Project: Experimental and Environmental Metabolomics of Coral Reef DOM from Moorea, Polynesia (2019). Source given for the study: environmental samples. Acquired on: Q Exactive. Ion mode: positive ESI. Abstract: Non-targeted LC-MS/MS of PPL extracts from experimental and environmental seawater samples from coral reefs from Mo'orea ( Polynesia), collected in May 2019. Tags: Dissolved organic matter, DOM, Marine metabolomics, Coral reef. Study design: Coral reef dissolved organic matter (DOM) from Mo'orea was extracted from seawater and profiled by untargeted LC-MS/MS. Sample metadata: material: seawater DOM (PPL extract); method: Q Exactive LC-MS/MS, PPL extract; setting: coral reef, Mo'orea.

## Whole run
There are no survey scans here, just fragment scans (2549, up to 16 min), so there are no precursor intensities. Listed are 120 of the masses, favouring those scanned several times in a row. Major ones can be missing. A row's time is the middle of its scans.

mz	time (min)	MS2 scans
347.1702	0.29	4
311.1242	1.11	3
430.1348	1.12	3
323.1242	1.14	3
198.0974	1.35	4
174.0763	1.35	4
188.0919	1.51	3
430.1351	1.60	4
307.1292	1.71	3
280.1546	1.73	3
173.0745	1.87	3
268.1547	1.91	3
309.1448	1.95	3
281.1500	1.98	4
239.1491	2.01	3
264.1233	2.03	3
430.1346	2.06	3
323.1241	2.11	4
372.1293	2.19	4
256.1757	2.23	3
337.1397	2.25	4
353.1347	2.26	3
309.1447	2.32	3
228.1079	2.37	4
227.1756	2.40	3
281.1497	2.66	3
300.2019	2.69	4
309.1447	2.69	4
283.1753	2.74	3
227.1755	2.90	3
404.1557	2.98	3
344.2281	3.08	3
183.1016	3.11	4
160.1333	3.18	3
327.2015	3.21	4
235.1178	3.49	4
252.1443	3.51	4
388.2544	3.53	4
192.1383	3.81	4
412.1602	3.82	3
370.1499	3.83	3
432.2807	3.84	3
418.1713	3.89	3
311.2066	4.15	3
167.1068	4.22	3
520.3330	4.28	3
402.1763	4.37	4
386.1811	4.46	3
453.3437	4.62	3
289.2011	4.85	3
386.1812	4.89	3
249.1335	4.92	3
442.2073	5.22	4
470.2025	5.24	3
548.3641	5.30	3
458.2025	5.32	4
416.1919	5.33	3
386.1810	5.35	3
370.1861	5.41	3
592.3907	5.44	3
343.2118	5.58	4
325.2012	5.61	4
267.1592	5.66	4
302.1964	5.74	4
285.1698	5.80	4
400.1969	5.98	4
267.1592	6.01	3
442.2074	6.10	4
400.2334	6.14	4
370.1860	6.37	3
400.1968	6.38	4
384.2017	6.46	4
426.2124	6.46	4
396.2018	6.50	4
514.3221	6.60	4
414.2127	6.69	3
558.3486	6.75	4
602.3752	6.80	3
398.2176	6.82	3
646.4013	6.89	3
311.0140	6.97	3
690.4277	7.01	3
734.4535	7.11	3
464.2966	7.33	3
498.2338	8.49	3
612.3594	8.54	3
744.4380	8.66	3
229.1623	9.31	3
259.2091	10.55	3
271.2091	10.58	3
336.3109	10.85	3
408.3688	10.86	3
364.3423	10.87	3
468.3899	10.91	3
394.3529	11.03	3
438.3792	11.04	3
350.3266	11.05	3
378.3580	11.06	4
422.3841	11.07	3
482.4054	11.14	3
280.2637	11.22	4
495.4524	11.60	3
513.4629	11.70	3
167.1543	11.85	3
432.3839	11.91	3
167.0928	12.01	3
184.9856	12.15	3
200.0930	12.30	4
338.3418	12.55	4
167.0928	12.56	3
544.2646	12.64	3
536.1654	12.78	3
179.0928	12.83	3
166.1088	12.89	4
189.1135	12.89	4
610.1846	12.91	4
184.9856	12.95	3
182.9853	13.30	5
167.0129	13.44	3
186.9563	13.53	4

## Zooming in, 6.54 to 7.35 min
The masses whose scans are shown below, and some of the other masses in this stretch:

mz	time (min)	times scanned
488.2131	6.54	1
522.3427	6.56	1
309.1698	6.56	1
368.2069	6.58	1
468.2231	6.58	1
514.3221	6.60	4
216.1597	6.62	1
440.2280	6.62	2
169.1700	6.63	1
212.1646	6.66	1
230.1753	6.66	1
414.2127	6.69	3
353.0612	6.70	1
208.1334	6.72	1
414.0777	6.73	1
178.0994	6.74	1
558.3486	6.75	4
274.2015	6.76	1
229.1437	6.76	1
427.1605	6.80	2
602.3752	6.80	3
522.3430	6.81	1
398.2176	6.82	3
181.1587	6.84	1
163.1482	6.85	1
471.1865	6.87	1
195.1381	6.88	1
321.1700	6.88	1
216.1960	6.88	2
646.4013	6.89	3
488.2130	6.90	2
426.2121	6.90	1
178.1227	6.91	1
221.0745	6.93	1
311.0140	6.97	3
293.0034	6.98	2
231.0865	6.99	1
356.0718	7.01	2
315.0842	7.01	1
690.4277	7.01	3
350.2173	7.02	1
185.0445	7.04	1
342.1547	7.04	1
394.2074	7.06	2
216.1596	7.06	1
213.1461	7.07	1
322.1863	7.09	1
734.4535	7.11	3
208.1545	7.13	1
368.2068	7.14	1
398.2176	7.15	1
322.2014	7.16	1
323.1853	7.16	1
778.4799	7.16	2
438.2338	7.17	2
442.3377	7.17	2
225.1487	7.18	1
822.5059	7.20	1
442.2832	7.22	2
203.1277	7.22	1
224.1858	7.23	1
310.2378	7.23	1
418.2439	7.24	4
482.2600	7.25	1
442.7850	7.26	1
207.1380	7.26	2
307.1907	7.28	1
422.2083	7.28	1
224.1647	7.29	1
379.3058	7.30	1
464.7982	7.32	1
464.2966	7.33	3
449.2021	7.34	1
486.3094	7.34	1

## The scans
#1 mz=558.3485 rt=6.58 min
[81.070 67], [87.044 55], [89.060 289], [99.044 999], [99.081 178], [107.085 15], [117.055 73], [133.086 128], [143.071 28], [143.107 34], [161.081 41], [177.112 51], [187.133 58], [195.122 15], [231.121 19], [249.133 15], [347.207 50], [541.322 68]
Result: Ion C25H52NO12+, likely [M+NH4]+ of C25H48O12; structure open.
Annotated peaks:
- 541.322: C25H49O12+ loss of NH3
- 187.133: C10H19O3+
- 177.112: C8H17O4+
- 161.081: C7H13O4+
- 133.086: C6H13O3+
- 117.055: C5H9O3+
- 99.081: C6H11O+
- 99.044: C5H7O2+
- 89.060: C4H9O2+
- 87.044: C4H7O2+
- 81.070: C6H9+

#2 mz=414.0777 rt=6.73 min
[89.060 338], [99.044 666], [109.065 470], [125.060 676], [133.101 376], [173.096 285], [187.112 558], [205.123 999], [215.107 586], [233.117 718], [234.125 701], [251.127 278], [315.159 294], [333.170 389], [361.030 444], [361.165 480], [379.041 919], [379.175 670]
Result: Losses from the precursor: H2O + NH3 to 379.041. Low-mass fragments fit 133.101 C10H13+, 125.060 C7H9O2+, 109.065 C7H9O+, 99.044 C5H7O2+, 89.060 C4H9O2+. Possible markers: 89.060 (polyethylene glycol unit).

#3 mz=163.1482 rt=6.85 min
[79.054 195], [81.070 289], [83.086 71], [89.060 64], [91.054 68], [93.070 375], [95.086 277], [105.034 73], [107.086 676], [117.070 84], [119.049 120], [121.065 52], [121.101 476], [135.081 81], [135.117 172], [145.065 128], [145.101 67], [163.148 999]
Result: Ion formula C12H19+; adduct and structure open. Possibly formed in the source.
Annotated peaks:
- 163.148: C12H19+ precursor
- 135.117: C10H15+ loss of C2H4
- 121.101: C9H13+ loss of C3H6
- 107.086: C8H11+ loss of C4H8
- 95.086: C7H11+ loss of C5H8
- 93.070: C7H9+ loss of C5H10
- 91.054: C7H7+ loss of C5H12
- 83.086: C6H11+ loss of C6H8
- 81.070: C6H9+ loss of C6H10
- 79.054: C6H7+ loss of C6H12

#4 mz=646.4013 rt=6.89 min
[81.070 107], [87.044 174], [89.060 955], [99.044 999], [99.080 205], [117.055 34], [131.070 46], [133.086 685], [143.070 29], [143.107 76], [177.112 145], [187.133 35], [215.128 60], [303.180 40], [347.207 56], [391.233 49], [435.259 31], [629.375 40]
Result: Ion C29H60NO14+, likely [M+NH4]+ of C29H56O14; structure open. Likely class: Carboxylic acids and derivatives.
Possible structures for C29H56O14 [M+NH4]+ (probability):
- C#CCOCCOCCOCCOCCOCCOCCOCCOCCOCCOCCOCCOCCOCCO: 0.21
- other: 0.79
Annotated peaks:
- 347.207: C17H31O7+
- 215.128: C11H19O4+
- 177.112: C8H17O4+
- 143.107: C8H15O2+
- 133.086: C6H13O3+
- 131.070: C6H11O3+
- 99.080: C6H11O+
- 99.044: C5H7O2+
- 89.060: C4H9O2+
- 87.044: C4H7O2+
- 81.070: C6H9+

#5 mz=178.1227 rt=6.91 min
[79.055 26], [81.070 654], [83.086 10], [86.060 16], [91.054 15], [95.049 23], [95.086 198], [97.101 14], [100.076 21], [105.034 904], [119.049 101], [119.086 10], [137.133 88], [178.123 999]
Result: Ion formula C11H16NO+; adduct and structure open.
Annotated peaks:
- 178.123: C11H16NO+ precursor
- 119.049: C8H7O+ loss of C3H9N
- 105.034: C7H5O+ loss of C4H11N
- 95.086: C7H11+ loss of C4H5NO
- 81.070: C6H9+ loss of C5H7NO

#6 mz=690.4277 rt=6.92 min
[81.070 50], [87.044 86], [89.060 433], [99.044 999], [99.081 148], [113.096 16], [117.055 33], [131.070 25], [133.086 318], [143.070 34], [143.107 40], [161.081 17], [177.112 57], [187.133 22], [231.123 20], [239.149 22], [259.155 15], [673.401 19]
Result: Ion C31H64NO15+, likely [M+NH4]+ of C31H60O15; structure open. Likely class: Organooxygen compounds.
Possible structures for C31H60O15 [M+NH4]+ (probability):
- C#CCOCCOCCOCCOCCOCCOCCOCCOCCOCCOCCOCCOCCOCCOCCO: 0.19
- C=CC(=O)OCCOCCOCCOCCOCCOCCOCCOCCOCCOCCOCCOCCOCCOCC: 0.06
- other: 0.75
Annotated peaks:
- 177.112: C8H17O4+
- 133.086: C6H13O3+
- 99.081: C6H11O+
- 99.044: C5H7O2+
- 89.060: C4H9O2+
- 87.044: C4H7O2+
- 81.070: C6H9+

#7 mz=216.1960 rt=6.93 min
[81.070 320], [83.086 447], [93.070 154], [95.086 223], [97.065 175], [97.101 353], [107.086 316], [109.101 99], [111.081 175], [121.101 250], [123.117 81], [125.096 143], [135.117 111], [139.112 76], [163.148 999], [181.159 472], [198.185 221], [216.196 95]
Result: Ion formula C12H26NO2+; adduct and structure open.
Annotated peaks:
- 216.196: C12H26NO2+ precursor
- 198.185: C12H24NO+ loss of H2O
- 181.159: C12H21O+ loss of H2O + NH3
- 163.148: C12H19+ loss of 2 H2O + NH3
- 139.112: C9H15O+
- 135.117: C10H15+
- 123.117: C9H15+
- 121.101: C9H13+
- 111.081: C7H11O+
- 109.101: C8H13+
- 107.086: C8H11+
- 97.101: C7H13+
- 97.065: C6H9O+
- 95.086: C7H11+
- 93.070: C7H9+
- 83.086: C6H11+
- 81.070: C6H9+

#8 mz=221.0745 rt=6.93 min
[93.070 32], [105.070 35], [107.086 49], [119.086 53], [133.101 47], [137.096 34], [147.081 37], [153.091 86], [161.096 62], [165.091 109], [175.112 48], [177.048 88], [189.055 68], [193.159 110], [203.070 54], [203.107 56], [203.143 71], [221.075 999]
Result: Ion formula probably C11H13N2OS+. This spectrum alone may not be enough to confirm it.

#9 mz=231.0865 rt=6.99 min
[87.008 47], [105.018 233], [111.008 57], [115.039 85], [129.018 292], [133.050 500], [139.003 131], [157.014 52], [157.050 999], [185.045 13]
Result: Ion C10H15O6+, likely [M+H]+ of C10H14O6; structure open.
Possible structures (probability):
- 5-ethoxy-3-ethoxycarbonyl-3-hydroxy-5-oxopentanoic acid, CCOC(=O)CC(O)(CC(=O)O)C(=O)OCC as [M+H-H2O]+: 0.07
- CCOC(=O)CC(=O)CC(=O)C(=O)OCC as [M+H]+ (in silico): 0.06
- CCOC(=O)CC(O)(CC(=O)OCC)C(=O)O as [M+H-H2O]+: 0.05
- other: 0.82
Annotated peaks:
- 157.050: C7H9O4+ loss of C3H6O2
- 157.014: C6H5O5+ loss of C4H10O
- 133.050: C5H9O4+ loss of C5H6O2
- 129.018: C5H5O4+
- 115.039: C5H7O3+
- 111.008: C5H3O3+
- 105.018: C3H5O4+
- 87.008: C3H3O3+

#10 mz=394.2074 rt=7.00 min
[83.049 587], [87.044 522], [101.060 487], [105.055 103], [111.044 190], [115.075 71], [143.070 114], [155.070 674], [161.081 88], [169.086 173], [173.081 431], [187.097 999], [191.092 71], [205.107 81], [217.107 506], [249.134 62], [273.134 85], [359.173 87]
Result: Ion C17H32NO9+, likely [M+NH4]+ of C17H28O9; structure open. Likely class: Carboxylic acids and derivatives.
Annotated peaks:
- 273.134: C13H21O6+
- 249.134: C11H21O6+
- 217.107: C10H17O5+
- 205.107: C9H17O5+
- 191.092: C8H15O5+
- 187.097: C9H15O4+
- 173.081: C8H13O4+
- 169.086: C9H13O3+
- 161.081: C7H13O4+
- 155.070: C8H11O3+
- 143.070: C7H11O3+
- 115.075: C6H11O2+
- 111.044: C6H7O2+
- 105.055: C4H9O3+
- 101.060: C5H9O2+
- 87.044: C4H7O2+
- 83.049: C5H7O+

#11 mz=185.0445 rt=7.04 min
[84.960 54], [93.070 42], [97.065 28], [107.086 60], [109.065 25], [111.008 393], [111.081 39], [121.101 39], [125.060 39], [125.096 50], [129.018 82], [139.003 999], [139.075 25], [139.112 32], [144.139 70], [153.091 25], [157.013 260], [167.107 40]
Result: Ion formula C8H9O5+; adduct and structure open.
Possible structures (probability):
- 3-ethoxycarbonylpent-2-enedioic acid, CCOC(=O)C(=CC(=O)O)CC(=O)O as [M+H-H2O]+: 0.25
- ethyl 2-(2,5-dioxofuran-3-yl)acetate, CCOC(=O)CC1=CC(=O)OC1=O as [M+H]+: 0.18
- Ethyl aconitate, CCOC(=O)C=C(CC(=O)O)C(=O)O as [M+H-H2O]+: 0.13
- ethyl (2E)-2-(4-hydroxy-5-oxofuran-2-ylidene)acetate, CCOC(=O)C=C1C=C(O)C(=O)O1 as [M+H]+: 0.04
- other: 0.40
Annotated peaks:
- 157.013: C6H5O5+ loss of C2H4
- 129.018: C5H5O4+ loss of C3H4O
- 111.008: C5H3O3+ loss of C3H6O2

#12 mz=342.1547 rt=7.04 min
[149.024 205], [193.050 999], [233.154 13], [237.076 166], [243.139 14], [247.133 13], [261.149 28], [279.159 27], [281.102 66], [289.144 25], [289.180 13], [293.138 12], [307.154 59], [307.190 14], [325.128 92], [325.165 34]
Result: Ion C16H24NO7+, likely [M+NH4]+ of C16H20O7; structure open.
Possible structures for C16H20O7 [M+NH4]+ (probability):
- O=C1OCCOCCOCCOCCOC(=O)c2cccc1c2: 0.27
- O=C1OCCOCCOCCOCCOC(=O)c2ccccc21: 0.08
- O=C1OCCOCCOCCOCCOC(=O)c2ccc1cc2: 0.04
- other: 0.61
Annotated peaks:
- 325.128: C16H21O7+ loss of NH3
- 281.102: C14H17O6+ loss of C2H7NO
- 237.076: C12H13O5+
- 193.050: C10H9O4+
- 149.024: C8H5O3+

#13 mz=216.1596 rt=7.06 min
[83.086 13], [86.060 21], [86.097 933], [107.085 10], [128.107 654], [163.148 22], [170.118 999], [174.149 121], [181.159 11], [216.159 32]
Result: Ethyl 3-(N-butylacetamido)propionate, CCCCN(CCC(=O)OCC)C(C)=O; C11H21NO3, [M+H]+. No standard was run. Likely class: Carboxylic acids and derivatives.
Possible structures for C11H21NO3 [M+H]+ (probability):
- Ethyl 3-(N-butylacetamido)propionate, CCCCN(CCC(=O)OCC)C(C)=O: 0.96
- other: 0.04
Annotated peaks:
- 216.159: C11H22NO3+ precursor
- 174.149: C9H20NO2+ loss of C2H2O
- 170.118: C9H16NO2+ loss of C2H6O
- 128.107: C7H14NO+ from *CN(CCCC)C(C)=O
- 86.097: C5H12N+

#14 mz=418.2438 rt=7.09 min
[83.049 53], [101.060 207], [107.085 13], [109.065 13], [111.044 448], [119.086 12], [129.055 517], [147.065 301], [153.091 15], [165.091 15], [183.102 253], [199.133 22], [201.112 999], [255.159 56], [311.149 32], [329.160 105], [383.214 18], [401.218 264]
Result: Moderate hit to (AA-BD)2 cylic, O=C1CCCCC(=O)OCCCCOC(=O)CCCCC(=O)OCCCCO1; C20H32O8 as [M+NH4]+. The formula is firmer than the structure.
Annotated peaks:
- 401.218: C20H33O8+ loss of NH3
- 255.159: C14H23O4+
- 201.112: C10H17O4+
- 183.102: C10H15O3+
- 147.065: C6H11O4+
- 129.055: C6H9O3+
- 111.044: C6H7O2+
- 101.060: C5H9O2+
- 83.049: C5H7O+

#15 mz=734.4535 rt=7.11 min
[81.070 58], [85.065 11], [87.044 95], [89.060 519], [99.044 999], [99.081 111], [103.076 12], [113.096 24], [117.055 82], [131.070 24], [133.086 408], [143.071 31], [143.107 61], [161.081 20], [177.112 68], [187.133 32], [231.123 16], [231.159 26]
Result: Ion C33H68NO16+, likely [M+NH4]+ of C33H64O16; structure open.
Annotated peaks:
- 177.112: C8H17O4+
- 143.107: C8H15O2+
- 133.086: C6H13O3+
- 117.055: C5H9O3+
- 99.081: C6H11O+
- 99.044: C5H7O2+
- 89.060: C4H9O2+
- 87.044: C4H7O2+
- 81.070: C6H9+

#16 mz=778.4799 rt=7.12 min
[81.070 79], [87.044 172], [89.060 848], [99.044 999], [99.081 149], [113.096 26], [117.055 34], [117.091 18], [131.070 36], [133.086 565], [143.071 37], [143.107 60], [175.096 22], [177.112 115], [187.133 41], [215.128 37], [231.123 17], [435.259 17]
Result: Ion C35H72NO17+, likely [M+NH4]+ of C35H68O17; structure open.
Possible structures for C35H68O17 [M+NH4]+ (probability):
- C#CCOCCOCCOCCOCCOCCOCCOCCOCCOCCOCCOCCOCCOCCOCCOCCOCCO: 0.16
- other: 0.84
Annotated peaks:
- 187.133: C10H19O3+
- 177.112: C8H17O4+
- 143.107: C8H15O2+
- 133.086: C6H13O3+
- 99.081: C6H11O+
- 99.044: C5H7O2+
- 89.060: C4H9O2+
- 87.044: C4H7O2+
- 81.070: C6H9+

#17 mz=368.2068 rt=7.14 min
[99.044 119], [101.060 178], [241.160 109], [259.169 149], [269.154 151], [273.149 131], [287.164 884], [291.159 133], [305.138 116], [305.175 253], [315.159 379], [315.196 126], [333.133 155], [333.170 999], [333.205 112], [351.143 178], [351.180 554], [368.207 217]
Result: Ion C19H30NO6+, likely [M+NH4]+ of C19H26O6; structure open.
Annotated peaks:
- 368.207: C19H30NO6+ precursor
- 351.180: C19H27O6+ loss of NH3
- 333.170: C19H25O5+ loss of H2O + NH3
- 315.159: C19H23O4+ loss of 2 H2O + NH3
- 305.175: C18H25O4+ loss of CH5NO2
- 305.138: C17H21O5+
- 291.159: C17H23O4+ loss of C2H7NO2
- 287.164: C18H23O3+
- 273.149: C17H21O3+
- 269.154: C18H21O2+
- 259.169: C17H23O2+
- 241.160: C17H21O+
- 101.060: C5H9O2+
- 99.044: C5H7O2+

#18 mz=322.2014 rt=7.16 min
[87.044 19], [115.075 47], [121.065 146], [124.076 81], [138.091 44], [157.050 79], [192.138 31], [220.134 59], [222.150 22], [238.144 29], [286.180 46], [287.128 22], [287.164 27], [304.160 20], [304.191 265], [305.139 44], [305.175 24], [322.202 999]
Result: Ion formula C18H28NO4+; adduct and structure open.
Annotated peaks:
- 322.202: C18H28NO4+ precursor
- 305.175: C18H25O4+ loss of NH3
- 304.191: C18H26NO3+ loss of H2O
- 287.164: C18H23O3+ loss of H2O + NH3
- 286.180: C18H24NO2+ loss of 2 H2O
- 238.144: C13H20NO3+ loss of C5H8O
- 222.150: C13H20NO2+
- 220.134: C13H18NO2+
- 192.138: C12H18NO+
- 157.050: C7H9O4+
- 138.091: C8H12NO+
- 124.076: C7H10NO+
- 121.065: C8H9O+
- 115.075: C6H11O2+
- 87.044: C4H7O2+

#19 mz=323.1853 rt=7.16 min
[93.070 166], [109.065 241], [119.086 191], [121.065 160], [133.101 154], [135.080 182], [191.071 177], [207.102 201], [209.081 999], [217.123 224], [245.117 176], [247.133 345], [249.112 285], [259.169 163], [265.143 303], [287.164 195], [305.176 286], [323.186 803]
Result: Ion formula C18H27O5+; adduct and structure open.
Annotated peaks:
- 323.186: C18H27O5+ precursor
- 305.176: C18H25O4+ loss of H2O
- 287.164: C18H23O3+ loss of 2 H2O
- 265.143: C15H21O4+ loss of C3H6O
- 259.169: C17H23O2+ loss of CH2O2 + H2O
- 249.112: C14H17O4+ loss of C4H10O
- 247.133: C15H19O3+ loss of C3H8O2
- 245.117: C15H17O3+
- 217.123: C14H17O2+
- 209.081: C11H13O4+
- 207.102: C12H15O3+
- 191.071: C11H11O3+
- 135.080: C9H11O+
- 133.101: C10H13+
- 121.065: C8H9O+
- 119.086: C9H11+
- 109.065: C7H9O+
- 93.070: C7H9+

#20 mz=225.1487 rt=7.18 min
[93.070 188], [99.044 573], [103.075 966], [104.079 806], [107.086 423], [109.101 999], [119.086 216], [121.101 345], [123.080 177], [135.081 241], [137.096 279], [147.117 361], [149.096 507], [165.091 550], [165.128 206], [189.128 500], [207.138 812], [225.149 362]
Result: Ion C13H21O3+, likely [M+H]+ of C13H20O3; structure open.
Annotated peaks:
- 225.149: C13H21O3+ precursor
- 207.138: C13H19O2+ loss of H2O
- 189.128: C13H17O+ loss of 2 H2O
- 165.128: C11H17O+ loss of C2H4O2
- 165.091: C10H13O2+ loss of C3H8O
- 149.096: C10H13O+ loss of C3H8O2
- 147.117: C11H15+ loss of C2H6O3
- 137.096: C9H13O+ loss of C4H8O2
- 135.081: C9H11O+ loss of C4H10O2
- 123.080: C8H11O+
- 121.101: C9H13+
- 119.086: C9H11+
- 109.101: C8H13+
- 107.086: C8H11+
- 103.075: C5H11O2+
- 99.044: C5H7O2+
- 93.070: C7H9+

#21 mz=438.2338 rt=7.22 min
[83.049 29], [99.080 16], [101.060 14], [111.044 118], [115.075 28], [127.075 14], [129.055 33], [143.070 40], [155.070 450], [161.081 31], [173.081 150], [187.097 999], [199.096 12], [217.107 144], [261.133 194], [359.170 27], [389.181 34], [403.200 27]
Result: Ion C19H36NO10+, likely [M+NH4]+ of C19H32O10; structure open. Likely class: Carboxylic acids and derivatives.
Annotated peaks:
- 261.133: C12H21O6+
- 217.107: C10H17O5+
- 187.097: C9H15O4+
- 173.081: C8H13O4+
- 155.070: C8H11O3+
- 111.044: C6H7O2+

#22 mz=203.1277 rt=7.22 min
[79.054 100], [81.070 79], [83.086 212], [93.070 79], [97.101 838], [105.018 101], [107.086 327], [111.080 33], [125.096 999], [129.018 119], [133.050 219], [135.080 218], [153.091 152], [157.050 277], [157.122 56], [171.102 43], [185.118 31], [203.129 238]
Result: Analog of Azelaic acid (O=C(O)CCCCCCCC(=O)O); mass difference +14.0157, +CH2. So [M+H]+ of C10H18O4. The scaffold is a hypothesis.
Annotated peaks:
- 203.129: C10H19O4+ precursor
- 185.118: C10H17O3+ loss of H2O
- 171.102: C9H15O3+ loss of CH4O
- 157.122: C9H17O2+ loss of CH2O2
- 153.091: C9H13O2+
- 135.080: C9H11O+
- 125.096: C8H13O+ loss of C2H6O3
- 111.080: C7H11O+ loss of C3H8O3
- 107.086: C8H11+
- 97.101: C7H13+
- 93.070: C7H9+
- 83.086: C6H11+
- 81.070: C6H9+
- 79.054: C6H7+

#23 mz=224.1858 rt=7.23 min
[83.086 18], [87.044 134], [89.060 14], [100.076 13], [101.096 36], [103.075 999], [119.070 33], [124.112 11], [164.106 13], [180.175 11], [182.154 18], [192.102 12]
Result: Ion C10H26NO4+, likely [M+NH4]+ of C10H22O4; structure open.
Possible structures for C10H22O4 [M+NH4]+ (probability):
- 1-[2-(2,2-dimethoxyethoxy)ethoxy]butane, CCCCOCCOCC(OC)OC: 0.29
- CCCCOCCOCCOCOC (in silico): 0.03
- other: 0.68
Annotated peaks:
- 103.075: C5H11O2+
- 87.044: C4H7O2+

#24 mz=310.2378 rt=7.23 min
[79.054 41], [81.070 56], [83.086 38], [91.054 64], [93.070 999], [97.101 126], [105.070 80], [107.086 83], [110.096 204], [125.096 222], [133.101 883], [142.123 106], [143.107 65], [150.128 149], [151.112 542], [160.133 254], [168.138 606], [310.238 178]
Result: Ion formula C18H32NO3+; adduct and structure open.
Annotated peaks:
- 310.238: C18H32NO3+ precursor
- 168.138: C10H18NO+
- 160.133: C8H18NO2+
- 151.112: C10H15O+
- 150.128: C10H16N+
- 143.107: C8H15O2+
- 142.123: C8H16NO+
- 133.101: C10H13+
- 125.096: C8H13O+
- 110.096: C7H12N+
- 107.086: C8H11+
- 105.070: C8H9+
- 97.101: C7H13+
- 93.070: C7H9+
- 91.054: C7H7+
- 81.070: C6H9+
- 79.054: C6H7+

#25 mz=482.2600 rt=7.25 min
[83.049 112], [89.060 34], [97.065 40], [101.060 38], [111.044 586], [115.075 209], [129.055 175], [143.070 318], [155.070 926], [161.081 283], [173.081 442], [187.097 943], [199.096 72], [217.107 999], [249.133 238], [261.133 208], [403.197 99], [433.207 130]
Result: Ion C21H40NO11+, likely [M+NH4]+ of C21H36O11; structure open.
Annotated peaks:
- 433.207: C20H33O10+
- 403.197: C19H31O9+
- 261.133: C12H21O6+
- 249.133: C11H21O6+
- 217.107: C10H17O5+
- 199.096: C10H15O4+
- 187.097: C9H15O4+
- 173.081: C8H13O4+
- 161.081: C7H13O4+
- 155.070: C8H11O3+
- 143.070: C7H11O3+
- 129.055: C6H9O3+
- 115.075: C6H11O2+
- 111.044: C6H7O2+
- 97.065: C6H9O+
- 83.049: C5H7O+

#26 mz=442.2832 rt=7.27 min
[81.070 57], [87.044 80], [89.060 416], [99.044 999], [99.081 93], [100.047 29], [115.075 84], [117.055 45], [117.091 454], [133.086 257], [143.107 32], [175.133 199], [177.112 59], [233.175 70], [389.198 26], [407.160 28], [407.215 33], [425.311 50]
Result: Ion formula probably C20H44NO7S+. Another ion of the same compound would help confirm this.
Annotated peaks:
- 233.175: C12H25O4+
- 177.112: C8H17O4+
- 175.133: C9H19O3+
- 133.086: C6H13O3+
- 117.091: C6H13O2+
- 117.055: C5H9O3+
- 115.075: C6H11O2+
- 99.081: C6H11O+
- 99.044: C5H7O2+
- 89.060: C4H9O2+
- 87.044: C4H7O2+
- 81.070: C6H9+

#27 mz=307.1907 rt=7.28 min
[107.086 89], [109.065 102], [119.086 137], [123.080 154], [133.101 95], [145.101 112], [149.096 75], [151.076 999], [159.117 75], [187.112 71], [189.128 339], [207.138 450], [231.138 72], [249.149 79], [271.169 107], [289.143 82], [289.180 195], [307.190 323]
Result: Ion formula C18H27O4+; adduct and structure open.
Annotated peaks:
- 307.190: C18H27O4+ precursor
- 289.180: C18H25O3+ loss of H2O
- 271.169: C18H23O2+ loss of 2 H2O
- 249.149: C15H21O3+ loss of C3H6O
- 231.138: C15H19O2+ loss of C3H8O2
- 207.138: C13H19O2+
- 189.128: C13H17O+
- 187.112: C13H15O+
- 159.117: C12H15+
- 151.076: C9H11O2+
- 149.096: C10H13O+
- 145.101: C11H13+
- 133.101: C10H13+
- 123.080: C8H11O+
- 119.086: C9H11+
- 109.065: C7H9O+
- 107.086: C8H11+

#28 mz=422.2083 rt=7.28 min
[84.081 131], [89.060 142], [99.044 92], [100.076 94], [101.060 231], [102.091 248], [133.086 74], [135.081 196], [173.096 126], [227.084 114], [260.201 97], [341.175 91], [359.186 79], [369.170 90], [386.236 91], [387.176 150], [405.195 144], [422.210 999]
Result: Ion formula probably C23H33ClNO4+.
Annotated peaks:
- 422.210: C23H33ClNO4+ precursor
- 369.170: C19H28ClNO4+•
- 359.186: C18H30ClNO4+•
- 341.175: C18H28ClNO3+•
- 260.201: C17H26NO+
- 227.084: C12H16ClO2+
- 173.096: C12H13O+
- 135.081: C9H11O+
- 102.091: C5H12NO+
- 101.060: C5H9O2+
- 100.076: C5H10NO+
- 99.044: C5H7O2+
- 84.081: C5H10N+

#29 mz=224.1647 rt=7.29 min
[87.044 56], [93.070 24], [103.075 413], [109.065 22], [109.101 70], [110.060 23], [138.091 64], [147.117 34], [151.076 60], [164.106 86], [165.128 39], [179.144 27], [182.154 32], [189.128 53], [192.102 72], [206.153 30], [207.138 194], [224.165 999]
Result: Ion formula C13H22NO2+; adduct and structure open.
Annotated peaks:
- 224.165: C13H22NO2+ precursor
- 207.138: C13H19O2+ loss of NH3
- 206.153: C13H20NO+ loss of H2O
- 189.128: C13H17O+ loss of H2O + NH3
- 182.154: C11H20NO+ loss of C2H2O
- 179.144: C12H19O+ loss of CH3NO
- 165.128: C11H17O+ loss of C2H5NO
- 164.106: C10H14NO+ loss of C3H8O
- 151.076: C9H11O2+ loss of C4H11N
- 147.117: C11H15+ loss of C2H7NO2
- 138.091: C8H12NO+ loss of C5H10O
- 110.060: C6H8NO+
- 109.101: C8H13+
- 109.065: C7H9O+
- 103.075: C5H11O2+
- 93.070: C7H9+
- 87.044: C4H7O2+

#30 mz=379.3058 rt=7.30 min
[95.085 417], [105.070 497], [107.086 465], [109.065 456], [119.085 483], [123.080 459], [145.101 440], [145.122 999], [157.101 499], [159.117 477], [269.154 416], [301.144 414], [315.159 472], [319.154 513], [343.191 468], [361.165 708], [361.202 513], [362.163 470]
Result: Ion formula probably C20H43O6+. This spectrum alone may not be enough to confirm it.
Annotated peaks:
- 159.117: C12H15+
- 157.101: C12H13+
- 145.122: C8H17O2+
- 145.101: C11H13+
- 123.080: C8H11O+
- 119.085: C9H11+
- 109.065: C7H9O+
- 107.086: C8H11+
- 105.070: C8H9+
- 95.085: C7H11+

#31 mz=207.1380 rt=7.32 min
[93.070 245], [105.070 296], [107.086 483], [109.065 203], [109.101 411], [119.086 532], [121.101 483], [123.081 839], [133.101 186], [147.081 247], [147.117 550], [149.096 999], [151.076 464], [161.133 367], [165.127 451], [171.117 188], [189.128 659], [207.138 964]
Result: Comes out with scan 20, and together they fit one molecule, C13H20O3, as [M+H]+ there and [M+H-H2O]+ here. The ion is then C13H19O2+.
Annotated peaks:
- 207.138: C13H19O2+ precursor
- 189.128: C13H17O+ loss of H2O
- 171.117: C13H15+ loss of 2 H2O
- 165.127: C11H17O+ loss of C2H2O
- 161.133: C12H17+ loss of CH2O2
- 151.076: C9H11O2+ loss of C4H8
- 149.096: C10H13O+ loss of C3H6O
- 147.117: C11H15+ loss of C2H4O2
- 147.081: C10H11O+ loss of C3H8O
- 133.101: C10H13+ loss of C3H6O2
- 123.081: C8H11O+ loss of C5H8O
- 121.101: C9H13+ loss of C4H6O2
- 119.086: C9H11+ loss of C4H8O2
- 109.101: C8H13+ loss of C5H6O2
- 109.065: C7H9O+ loss of C6H10O
- 107.086: C8H11+
- 105.070: C8H9+
- 93.070: C7H9+

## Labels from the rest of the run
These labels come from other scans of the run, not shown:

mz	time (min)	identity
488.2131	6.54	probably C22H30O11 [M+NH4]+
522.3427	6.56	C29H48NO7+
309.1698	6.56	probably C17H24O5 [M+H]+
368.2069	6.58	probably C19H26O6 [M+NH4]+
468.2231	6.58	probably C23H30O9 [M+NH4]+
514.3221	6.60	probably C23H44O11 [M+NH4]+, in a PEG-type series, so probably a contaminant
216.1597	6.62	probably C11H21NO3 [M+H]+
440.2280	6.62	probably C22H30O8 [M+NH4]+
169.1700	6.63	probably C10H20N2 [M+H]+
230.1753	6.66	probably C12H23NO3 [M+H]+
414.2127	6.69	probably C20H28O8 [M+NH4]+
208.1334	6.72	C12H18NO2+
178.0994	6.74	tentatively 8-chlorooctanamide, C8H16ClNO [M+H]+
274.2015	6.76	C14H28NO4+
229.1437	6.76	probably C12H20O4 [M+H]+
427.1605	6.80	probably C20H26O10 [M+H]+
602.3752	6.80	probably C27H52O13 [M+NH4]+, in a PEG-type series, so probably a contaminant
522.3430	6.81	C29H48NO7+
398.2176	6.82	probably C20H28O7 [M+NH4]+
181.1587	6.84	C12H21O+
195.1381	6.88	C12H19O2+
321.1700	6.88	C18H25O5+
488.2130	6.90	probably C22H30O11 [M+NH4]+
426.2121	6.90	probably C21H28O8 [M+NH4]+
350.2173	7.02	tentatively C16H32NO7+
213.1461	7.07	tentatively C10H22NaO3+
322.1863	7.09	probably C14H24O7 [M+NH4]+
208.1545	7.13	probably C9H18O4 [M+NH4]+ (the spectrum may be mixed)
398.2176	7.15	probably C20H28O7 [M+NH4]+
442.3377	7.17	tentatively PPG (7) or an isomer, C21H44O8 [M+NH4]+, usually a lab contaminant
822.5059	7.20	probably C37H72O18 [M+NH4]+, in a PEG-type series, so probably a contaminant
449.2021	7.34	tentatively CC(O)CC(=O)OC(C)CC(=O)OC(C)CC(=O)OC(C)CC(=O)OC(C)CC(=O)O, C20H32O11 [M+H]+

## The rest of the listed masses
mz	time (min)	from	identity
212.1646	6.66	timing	probably [M+H-H2O]+ of the molecule that gives 230.1753 (C12H23NO3)
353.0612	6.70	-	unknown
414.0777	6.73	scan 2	unknown
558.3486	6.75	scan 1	probably C25H48O12 [M+NH4]+, in a PEG-type series, so probably a contaminant
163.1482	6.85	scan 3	C12H19+
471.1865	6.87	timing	probably [M+H]+ of the molecule that gives 488.2130 (C22H30O11)
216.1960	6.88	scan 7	C12H26NO2+
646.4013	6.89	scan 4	probably C29H56O14 [M+NH4]+, in a PEG-type series, so probably a contaminant
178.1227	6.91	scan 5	C11H16NO+
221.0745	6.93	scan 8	tentatively C11H13N2OS+
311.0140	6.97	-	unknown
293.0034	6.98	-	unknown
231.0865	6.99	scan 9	probably C10H14O6 [M+H]+
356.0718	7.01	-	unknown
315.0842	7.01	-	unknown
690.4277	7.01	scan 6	probably C31H60O15 [M+NH4]+, in a PEG-type series, so probably a contaminant
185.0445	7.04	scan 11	C8H9O5+
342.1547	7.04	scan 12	probably C16H20O7 [M+NH4]+
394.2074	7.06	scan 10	probably C17H28O9 [M+NH4]+
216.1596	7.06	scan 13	Ethyl 3-(N-butylacetamido)propionate, C11H21NO3 [M+H]+
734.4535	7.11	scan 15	probably C33H64O16 [M+NH4]+, in a PEG-type series, so probably a contaminant
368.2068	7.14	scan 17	probably C19H26O6 [M+NH4]+
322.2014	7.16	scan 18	C18H28NO4+
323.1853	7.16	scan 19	C18H27O5+
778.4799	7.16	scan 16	probably C35H68O17 [M+NH4]+, in a PEG-type series, so probably a contaminant
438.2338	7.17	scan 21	probably C19H32O10 [M+NH4]+
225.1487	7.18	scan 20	probably C13H20O3 [M+H]+
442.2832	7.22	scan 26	tentatively C20H44NO7S+
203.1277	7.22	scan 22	probably C10H18O4 [M+H]+
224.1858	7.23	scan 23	probably C10H22O4 [M+NH4]+
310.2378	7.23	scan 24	C18H32NO3+
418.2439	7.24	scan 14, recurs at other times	tentatively (AA-BD)2 cylic or an isomer, C20H32O8 [M+NH4]+, usually a lab contaminant (perhaps background, or a peak's tail)
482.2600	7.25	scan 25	probably C21H36O11 [M+NH4]+
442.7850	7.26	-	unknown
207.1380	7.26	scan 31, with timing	probably [M+H-H2O]+ of the molecule that gives 225.1487 (C13H20O3)
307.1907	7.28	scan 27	C18H27O4+
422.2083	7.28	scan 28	tentatively C23H33ClNO4+
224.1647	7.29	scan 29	C13H22NO2+
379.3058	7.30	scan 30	tentatively C20H43O6+
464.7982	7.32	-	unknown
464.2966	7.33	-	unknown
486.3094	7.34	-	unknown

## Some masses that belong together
- At 6.66 min, 2 masses probably come from one molecule, C12H23NO3: 230.1753 [M+H]+ and 212.1646 [M+H-H2O]+.
- At 6.90 min, 2 masses probably come from one molecule, C22H30O11: 488.2130 [M+NH4]+ and 471.1865 [M+H]+.
- At 7.18 min, 2 masses probably come from one molecule, C13H20O3: 225.1487 [M+H]+ and 207.1380 [M+H-H2O]+.